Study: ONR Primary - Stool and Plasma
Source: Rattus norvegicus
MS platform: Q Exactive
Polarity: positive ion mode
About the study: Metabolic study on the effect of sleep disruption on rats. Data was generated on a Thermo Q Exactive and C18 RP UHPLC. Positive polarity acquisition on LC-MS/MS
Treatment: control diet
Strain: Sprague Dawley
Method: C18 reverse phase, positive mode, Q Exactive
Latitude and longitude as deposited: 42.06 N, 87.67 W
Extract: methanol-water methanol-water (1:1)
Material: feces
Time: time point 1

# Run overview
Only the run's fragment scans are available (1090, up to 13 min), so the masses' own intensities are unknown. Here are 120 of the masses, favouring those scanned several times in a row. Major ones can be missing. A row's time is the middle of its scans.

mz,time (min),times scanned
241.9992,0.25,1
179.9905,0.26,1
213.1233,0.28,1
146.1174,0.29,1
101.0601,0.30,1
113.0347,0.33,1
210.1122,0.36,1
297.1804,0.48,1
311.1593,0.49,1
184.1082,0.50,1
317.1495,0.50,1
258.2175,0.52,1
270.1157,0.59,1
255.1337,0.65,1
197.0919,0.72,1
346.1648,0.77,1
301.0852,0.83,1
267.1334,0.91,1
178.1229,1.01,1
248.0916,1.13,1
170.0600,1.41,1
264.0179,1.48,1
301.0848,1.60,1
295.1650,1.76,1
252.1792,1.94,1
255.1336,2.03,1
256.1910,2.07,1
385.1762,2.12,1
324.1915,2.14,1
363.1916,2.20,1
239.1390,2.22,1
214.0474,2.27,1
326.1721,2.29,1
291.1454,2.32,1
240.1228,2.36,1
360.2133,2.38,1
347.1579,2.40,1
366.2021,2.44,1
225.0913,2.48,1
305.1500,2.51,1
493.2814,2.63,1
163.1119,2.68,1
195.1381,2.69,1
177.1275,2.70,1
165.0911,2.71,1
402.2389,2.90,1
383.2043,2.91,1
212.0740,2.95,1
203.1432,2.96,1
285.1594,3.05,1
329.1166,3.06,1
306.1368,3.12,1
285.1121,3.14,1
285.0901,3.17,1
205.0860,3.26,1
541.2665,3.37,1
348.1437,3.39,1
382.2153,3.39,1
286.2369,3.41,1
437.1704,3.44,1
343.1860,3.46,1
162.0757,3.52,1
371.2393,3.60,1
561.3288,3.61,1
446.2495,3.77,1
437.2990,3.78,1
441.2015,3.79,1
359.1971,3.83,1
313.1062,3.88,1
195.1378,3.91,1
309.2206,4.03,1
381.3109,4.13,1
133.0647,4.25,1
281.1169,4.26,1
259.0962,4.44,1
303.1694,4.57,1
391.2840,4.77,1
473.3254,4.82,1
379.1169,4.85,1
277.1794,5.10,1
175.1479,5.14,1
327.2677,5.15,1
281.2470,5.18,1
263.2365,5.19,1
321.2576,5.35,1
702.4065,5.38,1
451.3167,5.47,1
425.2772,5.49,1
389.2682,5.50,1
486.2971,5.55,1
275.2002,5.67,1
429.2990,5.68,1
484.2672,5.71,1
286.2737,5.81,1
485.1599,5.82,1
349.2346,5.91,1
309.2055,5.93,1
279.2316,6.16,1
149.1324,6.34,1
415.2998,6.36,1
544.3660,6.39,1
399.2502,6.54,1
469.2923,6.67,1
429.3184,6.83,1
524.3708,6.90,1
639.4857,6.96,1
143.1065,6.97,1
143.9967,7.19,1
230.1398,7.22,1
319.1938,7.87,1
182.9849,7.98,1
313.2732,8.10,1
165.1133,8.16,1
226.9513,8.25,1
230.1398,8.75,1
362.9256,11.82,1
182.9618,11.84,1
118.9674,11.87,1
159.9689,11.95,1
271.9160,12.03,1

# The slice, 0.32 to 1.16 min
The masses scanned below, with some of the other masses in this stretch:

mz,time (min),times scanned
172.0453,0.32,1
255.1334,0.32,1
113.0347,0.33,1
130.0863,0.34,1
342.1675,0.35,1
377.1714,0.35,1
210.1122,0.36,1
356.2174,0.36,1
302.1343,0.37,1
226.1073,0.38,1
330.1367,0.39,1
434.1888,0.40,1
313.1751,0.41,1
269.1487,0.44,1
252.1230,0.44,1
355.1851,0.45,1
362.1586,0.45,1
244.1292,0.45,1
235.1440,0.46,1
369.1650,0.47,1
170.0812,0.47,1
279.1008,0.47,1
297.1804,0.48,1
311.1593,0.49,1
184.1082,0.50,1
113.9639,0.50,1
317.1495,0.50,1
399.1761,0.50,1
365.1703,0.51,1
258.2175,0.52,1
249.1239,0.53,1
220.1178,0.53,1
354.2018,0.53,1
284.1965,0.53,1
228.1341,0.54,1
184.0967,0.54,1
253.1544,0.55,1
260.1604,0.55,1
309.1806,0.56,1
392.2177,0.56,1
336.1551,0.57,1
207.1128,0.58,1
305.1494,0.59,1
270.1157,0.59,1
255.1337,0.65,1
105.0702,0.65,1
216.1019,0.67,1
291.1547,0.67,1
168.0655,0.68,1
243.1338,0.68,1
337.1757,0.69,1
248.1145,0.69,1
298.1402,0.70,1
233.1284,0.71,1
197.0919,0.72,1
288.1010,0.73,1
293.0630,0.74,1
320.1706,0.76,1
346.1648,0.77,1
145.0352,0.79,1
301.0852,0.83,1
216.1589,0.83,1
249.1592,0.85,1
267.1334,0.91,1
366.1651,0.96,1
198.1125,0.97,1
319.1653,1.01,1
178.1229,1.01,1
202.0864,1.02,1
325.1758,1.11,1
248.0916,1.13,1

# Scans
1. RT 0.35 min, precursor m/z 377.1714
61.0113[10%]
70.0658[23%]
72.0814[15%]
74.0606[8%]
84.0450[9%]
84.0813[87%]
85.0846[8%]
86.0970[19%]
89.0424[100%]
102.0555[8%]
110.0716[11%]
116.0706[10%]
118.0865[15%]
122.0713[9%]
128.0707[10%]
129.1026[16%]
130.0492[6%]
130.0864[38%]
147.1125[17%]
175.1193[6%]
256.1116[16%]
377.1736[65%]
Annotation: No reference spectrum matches. Formula: undetermined. Low-mass fragments fit 130.0864 C6H12NO2+, 129.1026 C6H13N2O+, 128.0707 C6H10NO2+, 122.0713 C6H8N3+, 118.0865 C5H12NO2+, 116.0706 C5H10NO2+, 110.0716 C5H8N3+, 102.0555 C4H8NO2+, 86.0970 C5H12N+, 84.0813 C5H10N+, 84.0450 C4H6NO+, 74.0606 C3H8NO+, 72.0814 C4H10N+, 70.0658 C4H8N+. Often a marker: 86.0970 (leucine or isoleucine immonium), 84.0813 (lysine or pipecolate immonium), 70.0658 (proline immonium); isomers are possible.

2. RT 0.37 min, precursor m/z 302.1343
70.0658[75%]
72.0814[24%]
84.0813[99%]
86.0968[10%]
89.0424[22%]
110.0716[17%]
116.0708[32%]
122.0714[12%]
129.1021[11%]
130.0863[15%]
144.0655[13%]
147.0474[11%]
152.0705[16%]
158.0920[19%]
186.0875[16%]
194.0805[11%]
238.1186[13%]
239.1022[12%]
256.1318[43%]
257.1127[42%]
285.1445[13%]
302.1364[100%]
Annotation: Likely formula C12H19N3O6 ([M+H]+, ion C12H20N3O6+).
Peaks:
  302.1364 precursor
  239.1022 C11H15N2O4+ loss of CH5NO2
  238.1186 C11H16N3O3+ loss of CH2O2 + H2O
  186.0875 C7H12N3O3+
  158.0920 C6H12N3O2+
  152.0705 C8H10NO2+
  144.0655 C6H10NO3+
  130.0863 C6H12NO2+
  129.1021 C6H13N2O+
  122.0714 C6H8N3+
  116.0708 C5H10NO2+
  110.0716 C5H8N3+
  86.0968 C5H12N+
  84.0813 C5H10N+
  72.0814 C4H10N+
  70.0658 C4H8N+
Structure candidates for C12H19N3O6 [M+H]+, most likely first:
  Glypromate, NCC(=O)N1CCCC1C(=O)NC(CCC(=O)O)C(=O)O 0.40
  Pro-Asp-Ala, CC(NC(=O)C(CC(=O)O)NC(=O)C1CCCN1)C(=O)O 0.04
  none of these 0.56

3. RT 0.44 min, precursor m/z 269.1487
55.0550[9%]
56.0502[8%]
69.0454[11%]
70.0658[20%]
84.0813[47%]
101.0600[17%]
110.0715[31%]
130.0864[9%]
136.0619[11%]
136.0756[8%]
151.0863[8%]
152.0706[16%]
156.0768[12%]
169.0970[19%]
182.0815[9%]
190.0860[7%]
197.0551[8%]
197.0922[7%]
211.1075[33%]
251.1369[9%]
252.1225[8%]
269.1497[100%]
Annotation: Best ion formula, uncertain: C13H21N2O4+.
Peaks:
  269.1497 precursor
  211.1075 C10H15N2O3+ loss of C3H6O
  197.0922 C9H13N2O3+ loss of C4H8O
  197.0551 C8H9N2O4+ loss of C5H12
  190.0860 C11H12NO2+
  182.0815 C9H12NO3+ loss of C4H9NO
  169.0970 C8H13N2O2+
  152.0706 C8H10NO2+
  151.0863 C8H11N2O+
  136.0756 C8H10NO+
  130.0864 C6H12NO2+
  101.0600 C5H9O2+
  84.0813 C5H10N+
  70.0658 C4H8N+
  69.0454 C3H5N2+
  56.0502 C3H6N+
  55.0550 C4H7+

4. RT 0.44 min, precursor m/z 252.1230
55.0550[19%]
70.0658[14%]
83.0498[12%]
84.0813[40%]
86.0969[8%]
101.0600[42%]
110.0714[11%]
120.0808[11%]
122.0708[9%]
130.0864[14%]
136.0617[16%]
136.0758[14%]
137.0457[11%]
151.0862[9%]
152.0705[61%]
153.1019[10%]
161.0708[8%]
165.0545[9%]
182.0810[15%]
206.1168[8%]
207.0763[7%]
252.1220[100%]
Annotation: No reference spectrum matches. Candidate ion formulas, none certain: C13H18NO4+ 0.82. The first would be C13H17NO4 as [M+H]+. Under C13H18NO4+: assigned ions: 182.0810 C9H12NO3+, 165.0545 C9H9O3+, 152.0705 C8H10NO2+, 136.0758 C8H10NO+, 136.0617 C4H10NO4+, 130.0864 C6H12NO2+, 120.0808 C8H10N+, 101.0600 C5H9O2+, 86.0969 C5H12N+, 84.0813 C5H10N+, 83.0498 C5H7O+, 70.0658 C4H8N+, 55.0550 C4H7+. Precursor loses C5H8O4 to 120.0808.

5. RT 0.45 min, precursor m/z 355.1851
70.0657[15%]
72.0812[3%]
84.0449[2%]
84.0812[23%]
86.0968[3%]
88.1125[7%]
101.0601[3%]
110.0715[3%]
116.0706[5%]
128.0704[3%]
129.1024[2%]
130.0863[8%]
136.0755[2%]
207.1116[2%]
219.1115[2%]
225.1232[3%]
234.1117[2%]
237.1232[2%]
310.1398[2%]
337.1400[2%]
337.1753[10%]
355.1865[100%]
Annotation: Likely formula C17H26N2O6 ([M+H]+, ion C17H27N2O6+). Class: Carboxylic acids and derivatives.
Peaks:
  355.1865 precursor
  237.1232 C12H17N2O3+
  225.1232 C11H17N2O3+
  136.0755 C8H10NO+
  130.0863 C6H12NO2+
  129.1024 C6H13N2O+
  128.0704 C6H10NO2+
  116.0706 C5H10NO2+
  101.0601 C5H9O2+
  88.1125 C5H14N+
  86.0968 C5H12N+
  84.0812 C5H10N+
  84.0449 C4H6NO+
  72.0812 C4H10N+
  70.0657 C4H8N+

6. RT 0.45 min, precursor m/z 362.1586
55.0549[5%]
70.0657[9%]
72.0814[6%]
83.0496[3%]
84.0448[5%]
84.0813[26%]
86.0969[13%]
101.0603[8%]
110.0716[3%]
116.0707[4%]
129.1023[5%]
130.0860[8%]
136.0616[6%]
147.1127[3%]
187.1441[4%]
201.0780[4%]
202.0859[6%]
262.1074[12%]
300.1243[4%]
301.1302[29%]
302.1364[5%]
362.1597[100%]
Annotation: Best ion formula, uncertain: C19H24NO6+. This scan alone may not settle the call.
Peaks:
  362.1597 precursor
  300.1243 C17H18NO4+ loss of C2H6O2
  262.1074 C14H16NO4+
  202.0859 C12H12NO2+
  201.0780 C12H11NO2+•
  136.0616 C4H10NO4+
  130.0860 C6H12NO2+
  116.0707 C5H10NO2+
  101.0603 C5H9O2+
  86.0969 C5H12N+
  84.0813 C5H10N+
  84.0448 C4H6NO+
  83.0496 C5H7O+
  72.0814 C4H10N+
  70.0657 C4H8N+
  55.0549 C4H7+

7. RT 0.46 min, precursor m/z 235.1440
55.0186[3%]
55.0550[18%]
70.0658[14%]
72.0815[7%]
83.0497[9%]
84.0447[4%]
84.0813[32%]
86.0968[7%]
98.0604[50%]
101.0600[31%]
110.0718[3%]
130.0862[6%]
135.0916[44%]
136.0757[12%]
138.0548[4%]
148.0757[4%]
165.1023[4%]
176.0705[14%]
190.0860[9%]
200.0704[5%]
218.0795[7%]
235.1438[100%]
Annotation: Best ion formula, uncertain: C13H19N2O2+. This ion alone may not settle the call.
Peaks:
  235.1438 precursor
  190.0860 C11H12NO2+ loss of C2H7N
  176.0705 C10H10NO2+ loss of C3H9N
  165.1023 C9H13N2O+ loss of C4H6O
  148.0757 C9H10NO+ loss of C4H9NO
  138.0548 C7H8NO2+ loss of C6H11N
  136.0757 C8H10NO+ loss of C5H9NO
  135.0916 C8H11N2+
  130.0862 C6H12NO2+
  101.0600 C5H9O2+
  98.0604 C5H8NO+
  86.0968 C5H12N+
  84.0813 C5H10N+
  84.0447 C4H6NO+
  83.0497 C5H7O+
  72.0815 C4H10N+
  70.0658 C4H8N+
  55.0550 C4H7+
  55.0186 C3H3O+

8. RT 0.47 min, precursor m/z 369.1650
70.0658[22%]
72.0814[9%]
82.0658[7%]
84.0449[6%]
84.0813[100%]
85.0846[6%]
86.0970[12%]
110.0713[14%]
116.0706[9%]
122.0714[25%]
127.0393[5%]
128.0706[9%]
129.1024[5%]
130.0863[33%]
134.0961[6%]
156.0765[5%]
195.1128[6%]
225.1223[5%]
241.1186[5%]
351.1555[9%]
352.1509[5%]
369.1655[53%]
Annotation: Best ion formula, uncertain: C17H25N2O7+. The call may need more than this one scan.
Peaks:
  369.1655 precursor
  351.1555 C17H23N2O6+ loss of H2O
  241.1186 C11H17N2O4+
  195.1128 C10H15N2O2+
  134.0961 C9H12N+
  130.0863 C6H12NO2+
  129.1024 C6H13N2O+
  128.0706 C6H10NO2+
  127.0393 C6H7O3+
  116.0706 C5H10NO2+
  86.0970 C5H12N+
  84.0813 C5H10N+
  84.0449 C4H6NO+
  82.0658 C5H8N+
  72.0814 C4H10N+
  70.0658 C4H8N+

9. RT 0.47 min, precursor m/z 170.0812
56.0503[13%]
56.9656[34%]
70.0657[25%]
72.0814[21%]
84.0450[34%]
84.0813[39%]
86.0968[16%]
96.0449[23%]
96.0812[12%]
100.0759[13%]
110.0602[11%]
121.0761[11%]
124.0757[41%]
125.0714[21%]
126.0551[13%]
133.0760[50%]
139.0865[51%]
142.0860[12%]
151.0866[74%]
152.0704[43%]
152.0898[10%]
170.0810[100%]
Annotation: Likely formula C8H11NO3 ([M+H]+, ion C8H12NO3+).
Peaks:
  170.0810 precursor
  152.0704 C8H10NO2+ loss of H2O
  142.0860 C7H12NO2+ loss of CO
  126.0551 C6H8NO2+ loss of C2H4O
  124.0757 C7H10NO+ loss of CH2O2
  110.0602 C6H8NO+ loss of C2H4O2
  100.0759 C5H10NO+ loss of C3H2O2
  96.0812 C6H10N+ loss of C2H2O3
  96.0449 C5H6NO+ loss of C3H6O2
  86.0968 C5H12N+ loss of C3O3
  84.0813 C5H10N+ loss of C3H2O3
  84.0450 C4H6NO+ loss of C4H6O2
  72.0814 C4H10N+ loss of C4H2O3
  70.0657 C4H8N+
  56.0503 C3H6N+

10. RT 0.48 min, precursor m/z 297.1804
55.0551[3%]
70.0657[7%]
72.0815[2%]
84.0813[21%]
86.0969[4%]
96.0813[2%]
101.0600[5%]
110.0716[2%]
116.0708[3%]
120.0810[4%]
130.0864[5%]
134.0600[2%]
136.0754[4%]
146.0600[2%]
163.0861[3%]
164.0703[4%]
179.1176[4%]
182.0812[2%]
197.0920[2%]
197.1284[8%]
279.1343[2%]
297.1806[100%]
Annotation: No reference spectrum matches. Candidate ion formulas, none certain: C15H25N2O4+ 0.48. Low-mass fragments fit 136.0754 C8H10NO+, 130.0864 C6H12NO2+, 120.0810 C8H10N+, 116.0708 C5H10NO2+, 110.0716 C5H8N3+, 101.0600 C5H9O2+, 96.0813 C6H10N+, 86.0969 C5H12N+, 84.0813 C5H10N+, 70.0657 C4H8N+. Often a marker: 136.0754 (tyrosine immonium), 120.0810 (phenylalanine immonium), 86.0969 (leucine or isoleucine immonium); isomers are possible.

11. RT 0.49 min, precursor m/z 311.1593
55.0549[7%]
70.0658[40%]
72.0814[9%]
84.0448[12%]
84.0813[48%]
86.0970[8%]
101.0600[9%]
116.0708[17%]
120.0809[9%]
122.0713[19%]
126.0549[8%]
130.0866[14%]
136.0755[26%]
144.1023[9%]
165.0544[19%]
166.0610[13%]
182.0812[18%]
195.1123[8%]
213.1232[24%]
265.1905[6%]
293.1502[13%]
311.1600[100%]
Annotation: Likely formula C15H22N2O5 ([M+H]+, ion C15H23N2O5+).
Peaks:
  311.1600 precursor
  293.1502 C15H21N2O4+ loss of H2O
  213.1232 C10H17N2O3+ loss of C5H6O2
  195.1123 C10H15N2O2+
  182.0812 C9H12NO3+
  165.0544 C9H9O3+
  144.1023 C7H14NO2+
  136.0755 C8H10NO+
  130.0866 C6H12NO2+
  126.0549 C6H8NO2+
  120.0809 C8H10N+
  116.0708 C5H10NO2+
  101.0600 C5H9O2+
  86.0970 C5H12N+
  84.0813 C5H10N+
  84.0448 C4H6NO+
  72.0814 C4H10N+
  70.0658 C4H8N+
  55.0549 C4H7+
Structure candidates for C15H22N2O5 [M+H]+, most likely first:
  NCCCCC(NC(Cc1ccc(O)cc1)C(=O)O)C(=O)O 0.11
  none of these 0.89

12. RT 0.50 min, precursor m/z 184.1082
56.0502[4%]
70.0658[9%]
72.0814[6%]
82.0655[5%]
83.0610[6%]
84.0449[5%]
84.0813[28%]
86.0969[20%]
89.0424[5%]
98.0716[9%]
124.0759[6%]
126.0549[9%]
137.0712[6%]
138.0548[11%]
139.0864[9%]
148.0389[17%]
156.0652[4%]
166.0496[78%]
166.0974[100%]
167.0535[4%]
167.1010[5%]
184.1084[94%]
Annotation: Likely formula C8H13N3O2 ([M+H]+, ion C8H14N3O2+).
Peaks:
  184.1084 precursor
  166.0974 C8H12N3O+ loss of H2O
  139.0864 C7H11N2O+ loss of CH3NO
  138.0548 C7H8NO2+ loss of CH6N2
  137.0712 C7H9N2O+ loss of CH5NO
  126.0549 C6H8NO2+ loss of C2H6N2
  124.0759 C7H10NO+ loss of CH4N2O
  98.0716 C4H8N3+ loss of C4H6O2
  86.0969 C5H12N+ loss of C3H2N2O2
  84.0813 C5H10N+
  84.0449 C4H6NO+
  83.0610 C4H7N2+
  82.0655 C5H8N+
  72.0814 C4H10N+
  70.0658 C4H8N+

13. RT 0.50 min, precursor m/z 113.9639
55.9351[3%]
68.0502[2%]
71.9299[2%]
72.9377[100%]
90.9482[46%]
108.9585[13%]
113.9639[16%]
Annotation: Likely iron adduct ion: FeC2H4NO+.

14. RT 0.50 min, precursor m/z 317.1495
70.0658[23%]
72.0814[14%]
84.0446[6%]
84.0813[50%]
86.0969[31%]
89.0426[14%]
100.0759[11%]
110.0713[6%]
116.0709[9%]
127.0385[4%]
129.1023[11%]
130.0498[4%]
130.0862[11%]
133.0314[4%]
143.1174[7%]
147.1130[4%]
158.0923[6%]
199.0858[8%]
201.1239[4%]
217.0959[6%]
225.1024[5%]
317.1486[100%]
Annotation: Best ion formula, uncertain: C17H21N2O4+. The call may need more than this one scan.
Peaks:
  317.1486 precursor
  225.1024 C14H13N2O+ loss of C3H8O3
  201.1239 C9H17N2O3+
  147.1130 C6H15N2O2+
  143.1174 C7H15N2O+
  130.0862 C6H12NO2+
  130.0498 C5H8NO3+
  129.1023 C6H13N2O+
  127.0385 C6H7O3+
  116.0709 C5H10NO2+
  100.0759 C5H10NO+
  86.0969 C5H12N+
  84.0813 C5H10N+
  84.0446 C4H6NO+
  72.0814 C4H10N+
  70.0658 C4H8N+

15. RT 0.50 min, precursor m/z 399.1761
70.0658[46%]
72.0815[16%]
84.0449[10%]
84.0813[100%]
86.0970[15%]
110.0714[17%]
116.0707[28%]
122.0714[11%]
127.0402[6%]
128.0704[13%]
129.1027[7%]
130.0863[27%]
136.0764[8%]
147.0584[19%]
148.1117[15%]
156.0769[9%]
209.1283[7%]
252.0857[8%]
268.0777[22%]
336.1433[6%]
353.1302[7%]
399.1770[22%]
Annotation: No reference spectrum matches. Formula: undetermined. Low-mass fragments fit 156.0769 C6H10N3O2+, 136.0764 C8H10NO+, 130.0863 C6H12NO2+, 129.1027 C6H13N2O+, 128.0704 C6H10NO2+, 122.0714 C6H8N3+, 116.0707 C5H10NO2+, 110.0714 C5H8N3+, 86.0970 C5H12N+, 84.0813 C5H10N+, 84.0449 C4H6NO+, 72.0815 C4H10N+, 70.0658 C4H8N+. Often a marker: 110.0714 (histidine immonium), 86.0970 (leucine or isoleucine immonium), 84.0813 (lysine or pipecolate immonium); isomers are possible.

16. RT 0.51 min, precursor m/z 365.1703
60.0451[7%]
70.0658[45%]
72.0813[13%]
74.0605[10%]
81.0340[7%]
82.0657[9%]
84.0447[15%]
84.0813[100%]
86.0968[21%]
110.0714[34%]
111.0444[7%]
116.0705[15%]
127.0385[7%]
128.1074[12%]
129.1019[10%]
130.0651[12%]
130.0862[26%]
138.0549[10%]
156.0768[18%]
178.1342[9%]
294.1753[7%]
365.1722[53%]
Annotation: Best ion formula, uncertain: C18H25N2O6+.
Peaks:
  365.1722 precursor
  138.0549 C7H8NO2+
  130.0862 C6H12NO2+
  130.0651 C9H8N+
  129.1019 C6H13N2O+
  128.1074 C7H14NO+
  127.0385 C6H7O3+
  116.0705 C5H10NO2+
  111.0444 C6H7O2+
  86.0968 C5H12N+
  84.0813 C5H10N+
  84.0447 C4H6NO+
  82.0657 C5H8N+
  81.0340 C5H5O+
  74.0605 C3H8NO+
  72.0813 C4H10N+
  70.0658 C4H8N+
  60.0451 C2H6NO+

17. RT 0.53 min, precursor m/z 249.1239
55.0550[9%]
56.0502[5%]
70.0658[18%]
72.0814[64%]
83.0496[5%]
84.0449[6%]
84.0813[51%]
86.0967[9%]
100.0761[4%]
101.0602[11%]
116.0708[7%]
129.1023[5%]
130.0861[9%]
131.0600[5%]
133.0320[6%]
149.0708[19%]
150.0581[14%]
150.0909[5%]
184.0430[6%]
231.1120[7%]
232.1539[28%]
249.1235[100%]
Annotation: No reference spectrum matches. Formula: undetermined. Low-mass fragments fit 149.0708 C8H9N2O+, 130.0861 C6H12NO2+, 129.1023 C6H13N2O+, 116.0708 C5H10NO2+, 101.0602 C5H9O2+, 100.0761 C5H10NO+, 86.0967 C5H12N+, 84.0813 C5H10N+, 84.0449 C4H6NO+, 83.0496 C5H7O+, 72.0814 C4H10N+, 70.0658 C4H8N+. Often a marker: 84.0813 (lysine or pipecolate immonium), 70.0658 (proline immonium); isomers are possible.

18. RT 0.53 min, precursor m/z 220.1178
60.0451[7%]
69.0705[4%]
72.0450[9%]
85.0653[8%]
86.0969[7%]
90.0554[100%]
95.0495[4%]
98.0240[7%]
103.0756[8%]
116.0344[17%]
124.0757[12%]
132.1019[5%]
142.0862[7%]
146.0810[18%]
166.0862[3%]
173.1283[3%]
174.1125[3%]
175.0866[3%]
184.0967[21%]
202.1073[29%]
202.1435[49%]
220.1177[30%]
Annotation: Likely pantothenic acid, CC(C)(CO)C(O)C(=O)NCCC(=O)O (C9H17NO5, [M+H]+).
Peaks:
  220.1177 precursor
  202.1073 C9H16NO4+ loss of H2O
  184.0967 C9H14NO3+ loss of 2 H2O
  146.0810 C6H12NO3+ (*NC(=O)C(O)C(C)(C)CO)
  142.0862 C7H12NO2+ loss of C2H6O3
  132.1019 C6H14NO2+ loss of C3H4O3
  124.0757 C7H10NO+
  116.0344 C4H6NO3+ (*C(=O)NCCC(=O)O)
  103.0756 C5H11O2+ (*C(O)C(C)(C)CO)
  98.0240 C4H4NO2+
  90.0554 C3H8NO2+
  86.0969 C5H12N+
  85.0653 C5H9O+
  72.0450 C3H6NO+
  60.0451 C2H6NO+
Structure candidates for C9H17NO5 [M+H]+, most likely first:
  pantothenic acid, CC(C)(CO)C(O)C(=O)NCCC(=O)O 0.85
  none of these 0.15

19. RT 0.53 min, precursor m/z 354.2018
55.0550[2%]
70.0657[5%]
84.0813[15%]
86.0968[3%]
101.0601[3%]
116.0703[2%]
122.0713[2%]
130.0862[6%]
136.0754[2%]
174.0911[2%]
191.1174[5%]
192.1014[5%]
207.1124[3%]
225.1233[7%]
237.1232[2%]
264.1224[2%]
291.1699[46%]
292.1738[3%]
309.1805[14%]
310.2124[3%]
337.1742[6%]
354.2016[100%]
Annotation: Best ion formula, uncertain: C17H28N3O5+.

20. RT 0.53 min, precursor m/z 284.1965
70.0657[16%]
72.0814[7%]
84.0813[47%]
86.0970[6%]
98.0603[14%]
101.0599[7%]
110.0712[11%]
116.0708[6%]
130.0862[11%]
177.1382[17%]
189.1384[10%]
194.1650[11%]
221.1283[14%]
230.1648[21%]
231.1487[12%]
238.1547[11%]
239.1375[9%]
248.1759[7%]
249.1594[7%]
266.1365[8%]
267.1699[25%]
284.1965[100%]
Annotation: Best ion formula, uncertain: C14H26N3O3+. This scan alone may not settle the call.
Peaks:
  284.1965 precursor
  267.1699 C14H23N2O3+ loss of NH3
  249.1594 C14H21N2O2+ loss of H2O + NH3
  248.1759 C14H22N3O+ loss of 2 H2O
  238.1547 C12H20N3O2+ loss of C2H6O
  231.1487 C14H19N2O+ loss of 2 H2O + NH3
  230.1648 C14H20N3+ loss of 3 H2O
  221.1283 C12H17N2O2+
  194.1650 C11H20N3+ loss of C3H6O3
  189.1384 C12H17N2+
  177.1382 C11H17N2+
  130.0862 C6H12NO2+
  116.0708 C5H10NO2+
  110.0712 C5H8N3+
  101.0599 C5H9O2+
  98.0603 C5H8NO+
  86.0970 C5H12N+
  84.0813 C5H10N+
  72.0814 C4H10N+
  70.0657 C4H8N+

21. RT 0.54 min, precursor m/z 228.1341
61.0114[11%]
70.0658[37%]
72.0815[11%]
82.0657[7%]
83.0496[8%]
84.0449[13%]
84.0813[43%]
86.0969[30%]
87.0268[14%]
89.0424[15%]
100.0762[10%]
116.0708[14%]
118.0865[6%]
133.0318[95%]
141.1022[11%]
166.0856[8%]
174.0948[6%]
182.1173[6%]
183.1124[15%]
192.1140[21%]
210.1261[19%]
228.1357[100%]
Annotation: Composition C10H18N3O3+; not identified further. This ion alone may not settle the call.
Peaks:
  228.1357 precursor
  192.1140 C10H14N3O+ loss of 2 H2O
  183.1124 C9H15N2O2+ loss of CH3NO
  166.0856 C9H12NO2+ loss of CH6N2O
  141.1022 C7H13N2O+ loss of C3H5NO2
  118.0865 C5H12NO2+
  116.0708 C5H10NO2+
  100.0762 C5H10NO+
  86.0969 C5H12N+
  84.0813 C5H10N+
  84.0449 C4H6NO+
  83.0496 C5H7O+
  82.0657 C5H8N+
  72.0815 C4H10N+
  70.0658 C4H8N+

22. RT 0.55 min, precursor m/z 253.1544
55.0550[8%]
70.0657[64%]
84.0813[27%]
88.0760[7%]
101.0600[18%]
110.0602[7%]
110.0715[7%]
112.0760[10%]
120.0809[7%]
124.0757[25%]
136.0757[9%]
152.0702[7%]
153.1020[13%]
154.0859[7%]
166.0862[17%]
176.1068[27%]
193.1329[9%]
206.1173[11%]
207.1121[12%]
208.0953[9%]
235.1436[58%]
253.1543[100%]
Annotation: Likely formula C13H20N2O3 ([M+H]+, ion C13H21N2O3+). This scan alone may not settle the call.
Peaks:
  253.1543 precursor
  235.1436 C13H19N2O2+ loss of H2O
  206.1173 C12H16NO2+ loss of CH5NO
  193.1329 C11H17N2O+ loss of C2H4O2
  176.1068 C11H14NO+ loss of C2H7NO2
  166.0862 C9H12NO2+ loss of C4H9NO
  154.0859 C8H12NO2+ loss of C5H9NO
  153.1020 C8H13N2O+
  152.0702 C8H10NO2+
  136.0757 C8H10NO+
  124.0757 C7H10NO+
  120.0809 C8H10N+
  112.0760 C6H10NO+
  110.0602 C6H8NO+
  101.0600 C5H9O2+
  88.0760 C4H10NO+
  84.0813 C5H10N+
  70.0657 C4H8N+
  55.0550 C4H7+
Structure candidates for C13H20N2O3 [M+H]+, most likely first:
  NCCCCNC(Cc1ccc(O)cc1)C(=O)O 0.22
  N-(4-aminobutyl)-3-(3,4-dihydroxyphenyl)propanimidic acid, NCCCCNC(=O)CCc1ccc(O)c(O)c1 0.06
  NCCCCNC(=O)C(O)Cc1ccc(O)cc1 (in silico) 0.03
  none of these 0.69

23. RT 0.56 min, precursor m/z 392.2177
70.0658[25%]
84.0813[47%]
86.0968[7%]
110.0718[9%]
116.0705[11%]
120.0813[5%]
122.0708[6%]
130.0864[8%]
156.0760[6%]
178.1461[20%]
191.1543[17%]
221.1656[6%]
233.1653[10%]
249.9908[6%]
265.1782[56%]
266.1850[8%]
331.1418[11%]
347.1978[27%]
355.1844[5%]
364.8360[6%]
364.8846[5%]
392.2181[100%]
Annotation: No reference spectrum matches. Candidate ion formulas, none certain: C20H30N3O5+ 0.47. Precursor loses CH3NO to 347.1978. Low-mass fragments fit 130.0864 C6H12NO2+, 120.0813 C8H10N+, 116.0705 C5H10NO2+, 110.0718 C5H8N3+, 86.0968 C5H12N+, 84.0813 C5H10N+, 70.0658 C4H8N+. Often a marker: 110.0718 (histidine immonium), 84.0813 (lysine or pipecolate immonium), 70.0658 (proline immonium); isomers are possible.

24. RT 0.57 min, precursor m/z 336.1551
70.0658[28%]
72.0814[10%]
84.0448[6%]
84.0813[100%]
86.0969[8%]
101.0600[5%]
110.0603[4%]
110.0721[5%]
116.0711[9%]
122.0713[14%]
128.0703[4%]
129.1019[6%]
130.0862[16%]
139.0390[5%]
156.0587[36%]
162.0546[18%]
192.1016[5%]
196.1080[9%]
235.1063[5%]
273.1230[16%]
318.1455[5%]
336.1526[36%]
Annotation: Best ion formula, uncertain: C16H22N3O5+. This ion alone may not settle the call.
Peaks:
  336.1526 precursor
  318.1455 C16H20N3O4+ loss of H2O
  273.1230 C15H17N2O3+ loss of CH5NO2
  196.1080 C9H14N3O2+
  192.1016 C11H14NO2+
  162.0546 C9H8NO2+
  139.0390 C7H7O3+
  130.0862 C6H12NO2+
  129.1019 C6H13N2O+
  128.0703 C6H10NO2+
  122.0713 C6H8N3+
  116.0711 C5H10NO2+
  110.0721 C5H8N3+
  110.0603 C6H8NO+
  101.0600 C5H9O2+
  86.0969 C5H12N+
  84.0813 C5H10N+
  84.0448 C4H6NO+
  72.0814 C4H10N+
  70.0658 C4H8N+

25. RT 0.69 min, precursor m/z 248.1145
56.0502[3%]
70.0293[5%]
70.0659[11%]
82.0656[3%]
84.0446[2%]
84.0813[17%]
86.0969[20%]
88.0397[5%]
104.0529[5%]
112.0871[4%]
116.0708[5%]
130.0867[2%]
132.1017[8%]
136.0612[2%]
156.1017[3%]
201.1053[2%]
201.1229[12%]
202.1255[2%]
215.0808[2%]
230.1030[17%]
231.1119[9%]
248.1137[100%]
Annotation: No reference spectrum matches. Formula: undetermined. Low-mass fragments fit 156.1017 C8H14NO2+, 132.1017 C6H14NO2+, 130.0867 C6H12NO2+, 116.0708 C5H10NO2+, 112.0871 C5H10N3+, 88.0397 C3H6NO2+, 86.0969 C5H12N+, 84.0813 C5H10N+, 84.0446 C4H6NO+, 82.0656 C5H8N+, 70.0293 C3H4NO+. Often a marker: 86.0969 (leucine or isoleucine immonium), 84.0813 (lysine or pipecolate immonium); isomers are possible.

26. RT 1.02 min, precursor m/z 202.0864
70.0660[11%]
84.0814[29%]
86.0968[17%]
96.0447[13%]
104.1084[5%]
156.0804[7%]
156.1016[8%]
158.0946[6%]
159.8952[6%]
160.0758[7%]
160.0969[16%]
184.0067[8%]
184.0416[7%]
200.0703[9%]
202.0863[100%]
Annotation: Best ion formula, uncertain: C12H12NO2+. This scan alone may not settle the call.

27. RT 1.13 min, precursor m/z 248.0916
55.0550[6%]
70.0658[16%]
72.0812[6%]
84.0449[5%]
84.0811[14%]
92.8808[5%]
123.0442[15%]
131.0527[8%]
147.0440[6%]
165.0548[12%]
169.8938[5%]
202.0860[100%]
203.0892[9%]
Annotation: Likely formula C13H13NO4 ([M+H]+, ion C13H14NO4+). Class: Carboxylic acids and derivatives.
Peaks:
  202.0860 C12H12NO2+ loss of CH2O2
  165.0548 C9H9O3+ loss of C4H5NO
  147.0440 C9H7O2+
  123.0442 C7H7O2+
  84.0811 C5H10N+
  84.0449 C4H6NO+
  70.0658 C4H8N+
  55.0550 C4H7+
Structure candidates for C13H13NO4 [M+H]+, most likely first:
  2-(but-2-ynoylamino)-3-(4-hydroxyphenyl)propanoic acid, CC#CC(=O)NC(Cc1ccc(O)cc1)C(=O)O 0.45
  none of these 0.55

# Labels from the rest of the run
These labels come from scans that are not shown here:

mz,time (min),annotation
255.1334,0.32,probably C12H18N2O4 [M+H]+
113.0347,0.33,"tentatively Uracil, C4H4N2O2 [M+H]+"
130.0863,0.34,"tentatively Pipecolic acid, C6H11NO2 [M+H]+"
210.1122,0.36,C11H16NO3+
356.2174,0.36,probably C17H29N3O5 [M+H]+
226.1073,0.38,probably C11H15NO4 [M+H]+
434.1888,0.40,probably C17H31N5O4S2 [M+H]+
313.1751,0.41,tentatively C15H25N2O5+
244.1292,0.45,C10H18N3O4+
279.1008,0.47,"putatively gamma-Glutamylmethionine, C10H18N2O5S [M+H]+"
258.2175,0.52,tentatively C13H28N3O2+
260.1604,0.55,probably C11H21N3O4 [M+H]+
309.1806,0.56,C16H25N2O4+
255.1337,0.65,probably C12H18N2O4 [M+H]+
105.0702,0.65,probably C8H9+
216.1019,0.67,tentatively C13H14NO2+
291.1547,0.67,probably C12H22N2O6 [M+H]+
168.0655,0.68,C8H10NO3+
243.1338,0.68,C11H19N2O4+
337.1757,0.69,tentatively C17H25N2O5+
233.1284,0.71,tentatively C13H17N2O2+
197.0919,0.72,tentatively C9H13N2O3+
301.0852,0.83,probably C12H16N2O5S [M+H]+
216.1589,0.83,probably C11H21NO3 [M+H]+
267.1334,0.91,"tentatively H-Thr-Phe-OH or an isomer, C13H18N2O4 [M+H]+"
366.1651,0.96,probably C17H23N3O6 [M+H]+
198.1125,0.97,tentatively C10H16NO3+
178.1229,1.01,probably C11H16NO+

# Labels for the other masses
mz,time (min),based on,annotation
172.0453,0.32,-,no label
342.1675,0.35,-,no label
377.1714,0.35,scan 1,no label
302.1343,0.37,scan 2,probably C12H19N3O6 [M+H]+
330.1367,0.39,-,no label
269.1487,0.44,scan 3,tentatively C13H21N2O4+
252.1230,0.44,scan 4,no label
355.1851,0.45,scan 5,probably C17H26N2O6 [M+H]+
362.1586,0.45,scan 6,tentatively C19H24NO6+
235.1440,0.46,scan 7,tentatively C13H19N2O2+
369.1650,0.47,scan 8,tentatively C17H25N2O7+
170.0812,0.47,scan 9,probably C8H11NO3 [M+H]+
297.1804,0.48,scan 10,no label
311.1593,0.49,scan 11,probably C15H22N2O5 [M+H]+
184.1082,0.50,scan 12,probably C8H13N3O2 [M+H]+
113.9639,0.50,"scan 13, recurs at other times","probably an iron adduct ion (perhaps background, or a peak's tail)"
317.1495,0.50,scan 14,tentatively C17H21N2O4+
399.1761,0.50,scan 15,no label
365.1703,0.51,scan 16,tentatively C18H25N2O6+
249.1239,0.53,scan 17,no label
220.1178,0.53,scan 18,"likely pantothenic acid, C9H17NO5 [M+H]+"
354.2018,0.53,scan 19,tentatively C17H28N3O5+
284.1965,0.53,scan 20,tentatively C14H26N3O3+
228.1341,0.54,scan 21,probably C10H18N3O3+
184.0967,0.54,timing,probably [M+H-2H2O]+ of the molecule that gives 220.1178 (likely pantothenic acid)
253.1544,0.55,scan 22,probably C13H20N2O3 [M+H]+
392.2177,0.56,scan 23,no label
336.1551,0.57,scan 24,tentatively C16H22N3O5+
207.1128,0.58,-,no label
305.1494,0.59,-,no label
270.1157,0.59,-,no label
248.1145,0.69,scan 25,no label
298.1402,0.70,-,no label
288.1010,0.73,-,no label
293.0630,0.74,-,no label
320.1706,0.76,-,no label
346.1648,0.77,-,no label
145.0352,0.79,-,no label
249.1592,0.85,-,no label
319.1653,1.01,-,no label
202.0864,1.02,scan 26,tentatively C12H12NO2+
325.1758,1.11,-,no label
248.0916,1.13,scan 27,probably C13H13NO4 [M+H]+

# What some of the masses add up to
- At 0.53 min, 2 masses probably come from one molecule, likely pantothenic acid (C9H17NO5): 220.1178 [M+H]+ and 184.0967 [M+H-2H2O]+.